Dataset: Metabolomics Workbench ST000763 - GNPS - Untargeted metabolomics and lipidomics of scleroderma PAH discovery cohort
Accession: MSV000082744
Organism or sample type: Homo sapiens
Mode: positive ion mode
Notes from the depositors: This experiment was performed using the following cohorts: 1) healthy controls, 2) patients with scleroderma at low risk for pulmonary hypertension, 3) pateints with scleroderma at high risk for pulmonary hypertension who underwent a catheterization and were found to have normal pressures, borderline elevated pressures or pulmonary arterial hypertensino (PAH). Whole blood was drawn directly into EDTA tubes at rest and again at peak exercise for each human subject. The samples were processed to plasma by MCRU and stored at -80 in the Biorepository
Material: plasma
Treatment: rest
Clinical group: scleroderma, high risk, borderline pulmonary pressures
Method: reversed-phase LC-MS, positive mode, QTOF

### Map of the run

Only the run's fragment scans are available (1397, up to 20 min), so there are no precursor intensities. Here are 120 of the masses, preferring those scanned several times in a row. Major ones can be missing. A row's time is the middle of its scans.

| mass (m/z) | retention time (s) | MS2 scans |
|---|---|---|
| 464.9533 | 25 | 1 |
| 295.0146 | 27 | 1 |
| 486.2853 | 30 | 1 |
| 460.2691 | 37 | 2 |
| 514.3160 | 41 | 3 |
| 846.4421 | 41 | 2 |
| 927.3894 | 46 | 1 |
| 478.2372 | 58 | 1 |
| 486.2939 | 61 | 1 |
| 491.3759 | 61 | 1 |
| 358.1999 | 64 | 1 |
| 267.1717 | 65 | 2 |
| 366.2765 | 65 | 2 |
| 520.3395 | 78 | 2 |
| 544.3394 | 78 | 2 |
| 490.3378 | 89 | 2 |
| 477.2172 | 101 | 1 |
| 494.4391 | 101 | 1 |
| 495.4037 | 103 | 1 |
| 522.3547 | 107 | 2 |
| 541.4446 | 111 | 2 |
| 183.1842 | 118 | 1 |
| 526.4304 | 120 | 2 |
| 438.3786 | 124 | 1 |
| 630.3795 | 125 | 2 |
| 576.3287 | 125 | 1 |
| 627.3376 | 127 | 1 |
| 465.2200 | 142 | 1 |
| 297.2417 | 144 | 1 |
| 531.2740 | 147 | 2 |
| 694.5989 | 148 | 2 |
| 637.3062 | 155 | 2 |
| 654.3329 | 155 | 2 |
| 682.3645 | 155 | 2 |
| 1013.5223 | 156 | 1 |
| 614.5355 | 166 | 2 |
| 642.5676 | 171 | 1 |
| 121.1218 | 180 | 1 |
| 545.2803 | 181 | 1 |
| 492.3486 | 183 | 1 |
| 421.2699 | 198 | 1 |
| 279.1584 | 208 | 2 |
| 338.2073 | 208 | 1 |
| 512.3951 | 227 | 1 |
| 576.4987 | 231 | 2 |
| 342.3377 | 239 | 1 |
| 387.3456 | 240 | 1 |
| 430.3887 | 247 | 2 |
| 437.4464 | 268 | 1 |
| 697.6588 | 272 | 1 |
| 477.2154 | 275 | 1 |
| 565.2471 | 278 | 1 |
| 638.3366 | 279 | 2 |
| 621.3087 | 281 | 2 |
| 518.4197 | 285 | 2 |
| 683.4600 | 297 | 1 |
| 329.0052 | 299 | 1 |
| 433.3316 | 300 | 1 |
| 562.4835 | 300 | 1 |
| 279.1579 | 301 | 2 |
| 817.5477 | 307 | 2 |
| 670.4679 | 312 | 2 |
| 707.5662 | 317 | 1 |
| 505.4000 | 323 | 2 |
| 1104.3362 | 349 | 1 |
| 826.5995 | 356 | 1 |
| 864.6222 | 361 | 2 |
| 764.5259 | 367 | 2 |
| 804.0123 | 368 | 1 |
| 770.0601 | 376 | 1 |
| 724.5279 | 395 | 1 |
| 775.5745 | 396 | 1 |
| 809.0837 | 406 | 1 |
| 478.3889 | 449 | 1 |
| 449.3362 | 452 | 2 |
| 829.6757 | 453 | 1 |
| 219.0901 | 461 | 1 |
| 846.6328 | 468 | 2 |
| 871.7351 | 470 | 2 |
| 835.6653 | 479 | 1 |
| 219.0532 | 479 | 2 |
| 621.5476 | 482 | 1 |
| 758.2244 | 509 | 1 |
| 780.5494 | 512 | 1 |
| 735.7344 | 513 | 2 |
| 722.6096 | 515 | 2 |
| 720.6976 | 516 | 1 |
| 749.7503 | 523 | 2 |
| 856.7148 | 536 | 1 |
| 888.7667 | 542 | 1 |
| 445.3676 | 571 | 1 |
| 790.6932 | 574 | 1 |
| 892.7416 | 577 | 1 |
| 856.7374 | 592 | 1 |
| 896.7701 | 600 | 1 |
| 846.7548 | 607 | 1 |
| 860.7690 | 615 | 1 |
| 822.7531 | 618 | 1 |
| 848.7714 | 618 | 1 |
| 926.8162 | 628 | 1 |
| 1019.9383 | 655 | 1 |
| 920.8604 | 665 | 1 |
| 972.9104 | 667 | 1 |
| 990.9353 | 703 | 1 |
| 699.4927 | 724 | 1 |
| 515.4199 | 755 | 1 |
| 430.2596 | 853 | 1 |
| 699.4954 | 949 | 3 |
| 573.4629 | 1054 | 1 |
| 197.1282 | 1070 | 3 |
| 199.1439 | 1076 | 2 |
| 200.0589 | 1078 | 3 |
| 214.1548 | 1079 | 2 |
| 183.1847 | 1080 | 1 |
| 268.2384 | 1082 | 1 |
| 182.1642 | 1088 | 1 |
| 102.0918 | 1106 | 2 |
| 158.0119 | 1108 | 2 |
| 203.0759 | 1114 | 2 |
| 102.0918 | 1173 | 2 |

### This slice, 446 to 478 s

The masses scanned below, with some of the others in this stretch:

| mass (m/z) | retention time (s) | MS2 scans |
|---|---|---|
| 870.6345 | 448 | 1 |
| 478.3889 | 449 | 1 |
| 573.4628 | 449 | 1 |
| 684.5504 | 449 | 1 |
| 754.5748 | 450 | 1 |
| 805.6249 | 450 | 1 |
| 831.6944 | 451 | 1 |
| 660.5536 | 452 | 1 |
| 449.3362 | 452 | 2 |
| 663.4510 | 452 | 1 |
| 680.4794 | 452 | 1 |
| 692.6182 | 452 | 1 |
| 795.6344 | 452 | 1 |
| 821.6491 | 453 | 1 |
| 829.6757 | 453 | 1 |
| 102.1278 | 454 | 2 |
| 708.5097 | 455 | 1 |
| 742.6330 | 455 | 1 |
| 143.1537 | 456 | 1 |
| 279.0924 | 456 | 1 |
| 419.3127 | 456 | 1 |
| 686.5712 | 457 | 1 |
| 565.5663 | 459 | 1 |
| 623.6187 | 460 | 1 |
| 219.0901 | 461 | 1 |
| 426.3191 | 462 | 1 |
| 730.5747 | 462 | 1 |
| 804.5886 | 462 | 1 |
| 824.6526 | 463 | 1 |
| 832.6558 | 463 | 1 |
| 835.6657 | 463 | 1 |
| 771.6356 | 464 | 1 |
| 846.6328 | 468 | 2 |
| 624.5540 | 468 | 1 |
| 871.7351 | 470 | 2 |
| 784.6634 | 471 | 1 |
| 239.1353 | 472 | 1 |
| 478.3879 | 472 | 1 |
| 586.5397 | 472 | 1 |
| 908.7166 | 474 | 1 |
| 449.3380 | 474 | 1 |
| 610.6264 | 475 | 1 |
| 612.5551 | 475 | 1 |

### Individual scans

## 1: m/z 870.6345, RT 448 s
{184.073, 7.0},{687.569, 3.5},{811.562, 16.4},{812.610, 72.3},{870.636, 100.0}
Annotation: Likely the lipid PC O-42:6 (C50H90NO7P, [M+Na]+).
Peak assignments: 811.562 C47H81NaO7P+ (C3H9N lost); 870.636 C50H90NNaO7P+ precursor

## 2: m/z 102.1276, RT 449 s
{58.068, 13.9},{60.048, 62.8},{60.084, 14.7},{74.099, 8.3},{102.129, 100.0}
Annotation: Ion formula probably C6H16N+.

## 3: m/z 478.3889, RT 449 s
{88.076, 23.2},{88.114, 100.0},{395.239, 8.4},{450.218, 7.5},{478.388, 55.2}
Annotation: Composition C29H52NO4+; not identified further. This scan alone may not settle the call.

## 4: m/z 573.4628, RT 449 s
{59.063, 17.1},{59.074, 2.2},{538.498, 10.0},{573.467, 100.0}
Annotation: Ion formula probably C35H66KO3+. This ion alone may not settle the call.

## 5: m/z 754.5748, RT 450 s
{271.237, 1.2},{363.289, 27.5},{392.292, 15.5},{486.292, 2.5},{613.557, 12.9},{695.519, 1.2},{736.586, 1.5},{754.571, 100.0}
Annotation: A weak lead: PE O-38:4, C43H80NO7P, [M+H]+.
Peak assignments: 363.289 C23H39O3+; 392.292 C20H43NO4P+; 613.557 C41H73O3+ (C2H8NO4P lost); 754.571 C43H81NO7P+ precursor

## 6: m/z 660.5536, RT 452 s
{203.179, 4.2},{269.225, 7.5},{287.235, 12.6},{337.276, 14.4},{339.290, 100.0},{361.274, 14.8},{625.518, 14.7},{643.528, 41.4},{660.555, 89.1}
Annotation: Composition C41H74NO5+; not identified further. Class: Glycerolipids.
Peak assignments: 203.179 C15H23+; 269.225 C20H29+; 337.276 C21H37O3+; 339.290 C21H39O3+; 361.274 C23H37O3+; 625.518 C41H69O4+ (H2O + NH3 lost); 643.528 C41H71O5+ (NH3 lost); 660.555 C41H74NO5+ precursor

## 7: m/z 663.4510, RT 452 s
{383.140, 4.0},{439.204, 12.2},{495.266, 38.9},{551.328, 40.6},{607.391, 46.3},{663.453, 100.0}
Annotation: Tris(2,4-di-tert-butylphenyl)phosphate, C42H63O4P, [M+H]+, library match (level 2). SMILES CC(C)(C)c1cc(C(C)(C)C)ccc1OP(=O)(Oc1ccc(C(C)(C)C)cc1C(C)(C)C)Oc1ccc(C(C)(C)C)cc1C(C)(C)C.
Peak assignments: 383.140 C22H24O4P+; 439.204 C26H32O4P+; 495.266 C30H40O4P+ (C12H24 lost); 551.328 C34H48O4P+ (C8H16 lost); 607.391 C38H56O4P+ (C4H8 lost); 663.453 C42H64O4P+ precursor

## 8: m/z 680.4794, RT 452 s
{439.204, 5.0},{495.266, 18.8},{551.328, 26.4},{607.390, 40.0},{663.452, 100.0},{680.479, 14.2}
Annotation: Elutes with scan 7, and together they fit one molecule, C42H63O4P, as [M+H]+ there and [M+NH4]+ here. Likely Tris(2,4-di-tert-butylphenyl)phosphate, CC(C)(C)c1ccc(OP(=O)(Oc2ccc(C(C)(C)C)cc2C(C)(C)C)Oc2ccc(C(C)(C)C)cc2C(C)(C)C)c(C(C)(C)C)c1 (C42H63O4P, [M+NH4]+). Class: Organic phosphoric acids and derivatives.
Possible structures for C42H63O4P [M+NH4]+ (probability): Tris(2,4-di-tert-butylphenyl)phosphate, CC(C)(C)c1ccc(OP(=O)(Oc2ccc(C(C)(C)C)cc2C(C)(C)C)Oc2ccc(C(C)(C)C)cc2C(C)(C)C)c(C(C)(C)C)c1: 73%; tris(3,5-ditert-butylphenyl) phosphate, CC(C)(C)c1cc(OP(=O)(Oc2cc(C(C)(C)C)cc(C(C)(C)C)c2)Oc2cc(C(C)(C)C)cc(C(C)(C)C)c2)cc(C(C)(C)C)c1: 4%; other: 23%
Peak assignments: 439.204 C26H32O4P+; 495.266 C30H40O4P+ (C12H27N lost); 551.328 C34H48O4P+ (C8H19N lost); 607.390 C38H56O4P+ (C4H11N lost); 663.452 C42H64O4P+ (NH3 lost); 680.479 C42H67NO4P+ precursor

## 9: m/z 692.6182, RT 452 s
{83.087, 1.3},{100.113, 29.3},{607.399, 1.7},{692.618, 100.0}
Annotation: Likely formula C43H81NO5 ([M+H]+, ion C43H82NO5+). Class: Glycerolipids.
Peak assignments: 100.113 C6H14N+; 692.618 C43H82NO5+ precursor

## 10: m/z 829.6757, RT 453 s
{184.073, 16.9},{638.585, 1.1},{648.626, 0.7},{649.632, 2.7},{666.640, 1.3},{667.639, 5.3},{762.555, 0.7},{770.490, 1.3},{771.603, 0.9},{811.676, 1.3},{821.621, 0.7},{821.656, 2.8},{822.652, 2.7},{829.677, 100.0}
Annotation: A weak lead: SM 42:2;O3, C47H93N2O7P, [M+H]+.
Peak assignments: 184.073 C5H15NO4P+; 648.626 C42H82NO3+ (C5H12NO4P lost); 649.632 C46H81O+; 666.640 C42H84NO4+ (C5H10NO3P lost); 771.603 C43H84N2O7P+ (C4H10 lost); 829.677 C47H94N2O7P+ precursor

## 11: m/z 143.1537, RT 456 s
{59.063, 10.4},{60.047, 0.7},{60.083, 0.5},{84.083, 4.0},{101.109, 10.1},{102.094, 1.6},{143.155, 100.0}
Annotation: Ion formula probably C8H19N2+. This spectrum alone may not be enough to confirm it.

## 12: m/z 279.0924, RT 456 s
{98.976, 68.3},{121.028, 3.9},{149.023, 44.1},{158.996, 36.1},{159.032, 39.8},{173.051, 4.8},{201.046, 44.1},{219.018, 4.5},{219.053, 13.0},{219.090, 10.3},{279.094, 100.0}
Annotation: Composition C18H16OP+; not identified further. Some main peaks are unassigned, so the spectrum may be mixed.

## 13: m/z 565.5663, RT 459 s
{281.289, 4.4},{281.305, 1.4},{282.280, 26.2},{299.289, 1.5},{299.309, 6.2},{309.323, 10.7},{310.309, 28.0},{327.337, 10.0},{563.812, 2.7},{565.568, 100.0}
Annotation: [M+H]+ of C36H72N2O2; probably N-[2-(hexadecanoylamino)ethyl]octadecanamide, CCCCCCCCCCCCCCCCCC(=O)NCCNC(=O)CCCCCCCCCCCCCCC or a near isomer. Class: Fatty Acyls.
Peak assignments: 282.280 C18H36NO+; 310.309 C20H40NO+; 327.337 C20H43N2O+; 565.568 C36H73N2O2+ precursor

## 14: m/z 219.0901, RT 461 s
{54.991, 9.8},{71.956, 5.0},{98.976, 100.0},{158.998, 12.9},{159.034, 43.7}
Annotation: Reads as metal adduct ion.

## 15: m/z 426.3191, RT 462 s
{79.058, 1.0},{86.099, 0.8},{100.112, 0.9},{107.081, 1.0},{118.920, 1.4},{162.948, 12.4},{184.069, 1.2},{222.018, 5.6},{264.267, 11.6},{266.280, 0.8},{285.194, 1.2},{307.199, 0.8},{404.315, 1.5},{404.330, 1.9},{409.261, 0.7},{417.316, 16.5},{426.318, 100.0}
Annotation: Precursor loses C6H10O5 to 264.267. Low-mass fragments fit 107.081 C3H11N2O2+, 100.112 C6H14N+.

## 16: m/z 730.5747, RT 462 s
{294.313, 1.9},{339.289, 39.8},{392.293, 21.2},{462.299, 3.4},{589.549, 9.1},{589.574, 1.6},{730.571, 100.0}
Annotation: A weak lead: PE O-36:2, C41H80NO7P, [M+H]+.
Peak assignments: 339.289 C21H39O3+; 392.293 C20H43NO4P+; 462.299 C23H45NO6P+; 730.571 C41H81NO7P+ precursor

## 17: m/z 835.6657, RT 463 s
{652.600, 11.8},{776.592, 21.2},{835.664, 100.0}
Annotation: [M+Na]+ of SM 42:2;O2, C47H93N2O6P.
Peak assignments: 776.592 C44H84NNaO6P+ (C3H9N lost); 835.664 C47H93N2NaO6P+ precursor

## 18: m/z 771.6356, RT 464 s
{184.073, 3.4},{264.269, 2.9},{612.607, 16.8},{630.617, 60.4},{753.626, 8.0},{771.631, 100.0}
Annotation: Precursor loses H2O to 753.626, C2H8NO4P to 630.617.

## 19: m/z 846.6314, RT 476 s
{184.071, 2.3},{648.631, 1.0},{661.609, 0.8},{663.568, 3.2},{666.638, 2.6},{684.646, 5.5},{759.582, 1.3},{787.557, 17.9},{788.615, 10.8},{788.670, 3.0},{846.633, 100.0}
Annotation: Likely formula C48H90NO7P ([M+Na]+, ion C48H90NNaO7P+). Class: Glycerophospholipids.
Peak assignments: 666.638 C42H84NO4+ (C6H6NaO3P lost); 787.557 C45H81NaO7P+ (C3H9N lost); 846.633 C48H90NNaO7P+ precursor

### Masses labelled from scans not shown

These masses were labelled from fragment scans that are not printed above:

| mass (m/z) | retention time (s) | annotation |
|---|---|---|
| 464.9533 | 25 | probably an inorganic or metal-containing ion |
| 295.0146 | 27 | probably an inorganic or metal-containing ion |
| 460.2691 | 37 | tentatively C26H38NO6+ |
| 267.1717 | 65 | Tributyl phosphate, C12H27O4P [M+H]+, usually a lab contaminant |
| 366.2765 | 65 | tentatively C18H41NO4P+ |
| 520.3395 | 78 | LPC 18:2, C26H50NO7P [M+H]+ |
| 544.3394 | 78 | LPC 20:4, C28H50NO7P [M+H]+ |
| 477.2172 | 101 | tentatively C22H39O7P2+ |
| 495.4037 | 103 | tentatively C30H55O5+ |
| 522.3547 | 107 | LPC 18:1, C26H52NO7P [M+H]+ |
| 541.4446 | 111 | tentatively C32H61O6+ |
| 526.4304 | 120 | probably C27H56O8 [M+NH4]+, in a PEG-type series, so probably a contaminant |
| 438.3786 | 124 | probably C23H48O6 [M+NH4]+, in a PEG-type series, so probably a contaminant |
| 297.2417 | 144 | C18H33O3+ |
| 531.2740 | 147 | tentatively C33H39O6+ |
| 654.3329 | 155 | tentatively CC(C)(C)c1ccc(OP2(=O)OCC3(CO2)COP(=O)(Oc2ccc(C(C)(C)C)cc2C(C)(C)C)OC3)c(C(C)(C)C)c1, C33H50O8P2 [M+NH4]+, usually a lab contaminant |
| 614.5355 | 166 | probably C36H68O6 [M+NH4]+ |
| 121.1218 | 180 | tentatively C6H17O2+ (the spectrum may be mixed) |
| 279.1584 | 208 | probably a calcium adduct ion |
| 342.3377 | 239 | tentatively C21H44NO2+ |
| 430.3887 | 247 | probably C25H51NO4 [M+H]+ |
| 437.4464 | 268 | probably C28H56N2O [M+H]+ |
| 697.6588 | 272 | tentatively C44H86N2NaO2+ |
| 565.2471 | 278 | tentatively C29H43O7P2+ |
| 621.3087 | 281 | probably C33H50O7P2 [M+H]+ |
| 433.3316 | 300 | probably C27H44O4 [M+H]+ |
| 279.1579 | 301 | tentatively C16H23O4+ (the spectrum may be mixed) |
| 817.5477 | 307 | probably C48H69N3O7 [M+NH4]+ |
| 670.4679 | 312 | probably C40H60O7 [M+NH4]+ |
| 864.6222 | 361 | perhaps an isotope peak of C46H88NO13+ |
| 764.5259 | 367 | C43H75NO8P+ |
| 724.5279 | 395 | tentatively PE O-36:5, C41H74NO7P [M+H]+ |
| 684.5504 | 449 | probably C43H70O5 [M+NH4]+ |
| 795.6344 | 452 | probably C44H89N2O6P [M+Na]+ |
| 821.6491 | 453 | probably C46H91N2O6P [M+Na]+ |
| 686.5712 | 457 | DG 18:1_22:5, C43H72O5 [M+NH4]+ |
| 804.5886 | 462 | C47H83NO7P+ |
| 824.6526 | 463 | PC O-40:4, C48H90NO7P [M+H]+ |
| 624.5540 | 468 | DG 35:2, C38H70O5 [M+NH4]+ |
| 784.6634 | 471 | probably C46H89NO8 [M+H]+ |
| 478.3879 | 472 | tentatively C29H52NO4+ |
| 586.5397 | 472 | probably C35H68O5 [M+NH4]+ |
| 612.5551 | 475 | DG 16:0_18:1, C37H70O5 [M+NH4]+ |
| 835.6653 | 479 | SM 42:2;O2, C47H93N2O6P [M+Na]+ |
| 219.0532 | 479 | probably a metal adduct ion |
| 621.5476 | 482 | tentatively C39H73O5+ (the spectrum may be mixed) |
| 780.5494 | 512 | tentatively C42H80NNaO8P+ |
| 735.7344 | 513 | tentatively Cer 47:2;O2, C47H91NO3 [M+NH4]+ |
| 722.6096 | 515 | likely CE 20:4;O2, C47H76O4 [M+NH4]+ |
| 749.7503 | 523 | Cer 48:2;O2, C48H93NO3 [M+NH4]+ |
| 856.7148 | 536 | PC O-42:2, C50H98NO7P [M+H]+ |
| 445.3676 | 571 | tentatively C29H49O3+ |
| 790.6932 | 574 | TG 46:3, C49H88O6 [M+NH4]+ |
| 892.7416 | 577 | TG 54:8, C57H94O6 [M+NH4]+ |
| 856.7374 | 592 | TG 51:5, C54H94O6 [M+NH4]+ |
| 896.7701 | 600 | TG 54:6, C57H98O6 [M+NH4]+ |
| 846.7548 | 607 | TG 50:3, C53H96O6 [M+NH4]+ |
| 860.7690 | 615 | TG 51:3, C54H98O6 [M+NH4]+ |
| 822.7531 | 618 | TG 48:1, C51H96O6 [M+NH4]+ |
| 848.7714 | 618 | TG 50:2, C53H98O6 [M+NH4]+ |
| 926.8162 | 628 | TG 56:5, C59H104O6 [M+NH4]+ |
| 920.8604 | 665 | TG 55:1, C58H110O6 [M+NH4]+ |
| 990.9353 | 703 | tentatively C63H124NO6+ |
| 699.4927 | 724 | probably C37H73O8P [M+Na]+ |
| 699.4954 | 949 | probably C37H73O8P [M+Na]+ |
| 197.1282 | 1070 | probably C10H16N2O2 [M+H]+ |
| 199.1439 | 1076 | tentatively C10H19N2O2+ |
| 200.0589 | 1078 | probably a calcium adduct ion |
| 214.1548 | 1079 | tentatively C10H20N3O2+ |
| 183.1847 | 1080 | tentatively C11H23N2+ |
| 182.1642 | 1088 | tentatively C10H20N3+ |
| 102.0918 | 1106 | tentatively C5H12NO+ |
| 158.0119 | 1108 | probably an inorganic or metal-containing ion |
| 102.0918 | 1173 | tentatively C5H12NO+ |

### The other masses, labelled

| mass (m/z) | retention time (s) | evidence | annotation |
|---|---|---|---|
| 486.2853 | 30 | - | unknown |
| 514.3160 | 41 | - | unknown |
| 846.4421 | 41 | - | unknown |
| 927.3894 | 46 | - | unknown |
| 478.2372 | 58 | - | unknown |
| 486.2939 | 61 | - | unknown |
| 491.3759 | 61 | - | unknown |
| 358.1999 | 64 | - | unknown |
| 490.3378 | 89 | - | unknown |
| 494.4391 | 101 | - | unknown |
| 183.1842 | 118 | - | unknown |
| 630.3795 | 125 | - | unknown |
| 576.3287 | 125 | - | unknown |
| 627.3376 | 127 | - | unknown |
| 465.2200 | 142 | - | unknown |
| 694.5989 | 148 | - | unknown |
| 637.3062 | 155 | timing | probably [M+H]+ of the molecule that gives 654.3329 (C33H50O8P2), usually a lab contaminant |
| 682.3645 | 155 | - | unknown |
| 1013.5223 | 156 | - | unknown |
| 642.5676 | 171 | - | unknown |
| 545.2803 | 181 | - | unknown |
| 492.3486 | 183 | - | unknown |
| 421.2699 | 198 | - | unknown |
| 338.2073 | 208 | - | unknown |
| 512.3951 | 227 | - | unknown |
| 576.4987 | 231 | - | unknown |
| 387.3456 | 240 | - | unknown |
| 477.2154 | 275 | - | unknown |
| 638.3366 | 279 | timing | probably [M+NH4]+ of the molecule that gives 621.3087 (C33H50O7P2) |
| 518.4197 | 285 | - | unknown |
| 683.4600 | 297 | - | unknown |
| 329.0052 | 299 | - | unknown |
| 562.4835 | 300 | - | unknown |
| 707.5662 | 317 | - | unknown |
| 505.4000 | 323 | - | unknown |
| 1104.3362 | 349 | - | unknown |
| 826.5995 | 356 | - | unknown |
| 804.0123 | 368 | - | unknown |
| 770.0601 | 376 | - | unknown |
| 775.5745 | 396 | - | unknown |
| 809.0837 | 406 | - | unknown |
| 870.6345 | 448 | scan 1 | likely PC O-42:6, C50H90NO7P [M+Na]+ |
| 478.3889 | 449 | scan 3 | probably C29H52NO4+ |
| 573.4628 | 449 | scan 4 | tentatively C35H66KO3+ |
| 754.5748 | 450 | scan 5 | tentatively PE O-38:4, C43H80NO7P [M+H]+ |
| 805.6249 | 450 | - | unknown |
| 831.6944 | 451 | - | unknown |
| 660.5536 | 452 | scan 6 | C41H74NO5+ |
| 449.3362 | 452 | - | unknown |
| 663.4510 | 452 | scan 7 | putatively Tris(2,4-di-tert-butylphenyl)phosphate, C42H63O4P [M+H]+, usually a lab contaminant |
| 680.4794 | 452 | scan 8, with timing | probably [M+NH4]+ of the molecule that gives 663.4510 (putatively Tris(2,4-di-tert-butylphenyl)phosphate), usually a lab contaminant |
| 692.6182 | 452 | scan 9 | probably C43H81NO5 [M+H]+ |
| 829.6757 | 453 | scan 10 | tentatively SM 42:2;O3, C47H93N2O7P [M+H]+ |
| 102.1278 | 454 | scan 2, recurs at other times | tentatively C6H16N+ (perhaps background, or a peak's tail) |
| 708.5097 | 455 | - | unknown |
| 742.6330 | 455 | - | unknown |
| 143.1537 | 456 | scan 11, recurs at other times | tentatively C8H19N2+ (perhaps background, or a peak's tail) |
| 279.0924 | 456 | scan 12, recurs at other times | probably C18H16OP+ (the spectrum may be mixed) (perhaps background, or a peak's tail) |
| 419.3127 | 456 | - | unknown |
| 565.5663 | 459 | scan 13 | likely N-[2-(hexadecanoylamino)ethyl]octadecanamide or an isomer, C36H72N2O2 [M+H]+, usually a lab contaminant |
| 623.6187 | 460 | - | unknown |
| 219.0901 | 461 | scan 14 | probably a metal adduct ion |
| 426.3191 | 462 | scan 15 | unknown |
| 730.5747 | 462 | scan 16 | tentatively PE O-36:2, C41H80NO7P [M+H]+ |
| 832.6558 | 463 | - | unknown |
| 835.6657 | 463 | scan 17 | SM 42:2;O2, C47H93N2O6P [M+Na]+ |
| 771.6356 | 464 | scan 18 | unknown |
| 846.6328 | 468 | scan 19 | probably C48H90NO7P [M+Na]+ |
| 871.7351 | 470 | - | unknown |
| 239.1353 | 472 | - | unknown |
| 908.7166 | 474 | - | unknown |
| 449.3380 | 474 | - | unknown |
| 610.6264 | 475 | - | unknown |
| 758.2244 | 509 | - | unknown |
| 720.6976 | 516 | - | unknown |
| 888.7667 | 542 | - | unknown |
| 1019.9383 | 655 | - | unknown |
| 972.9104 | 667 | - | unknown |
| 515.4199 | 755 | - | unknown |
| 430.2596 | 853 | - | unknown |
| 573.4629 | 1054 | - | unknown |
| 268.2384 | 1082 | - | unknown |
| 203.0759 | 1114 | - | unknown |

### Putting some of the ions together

- At 155 s, 2 masses probably come from one molecule, tentatively CC(C)(C)c1ccc(OP2(=O)OCC3(CO2)COP(=O)(Oc2ccc(C(C)(C)C)cc2C(C)(C)C)OC3)c(C(C)(C)C)c1 (C33H50O8P2), usually a lab contaminant: 654.3329 [M+NH4]+ and 637.3062 [M+H]+.
- At 281 s, 2 masses probably come from one molecule, C33H50O7P2: 621.3087 [M+H]+ and 638.3366 [M+NH4]+.
- At 452 s, 2 masses probably come from one molecule, putatively Tris(2,4-di-tert-butylphenyl)phosphate (C42H63O4P), usually a lab contaminant: 663.4510 [M+H]+ and 680.4794 [M+NH4]+.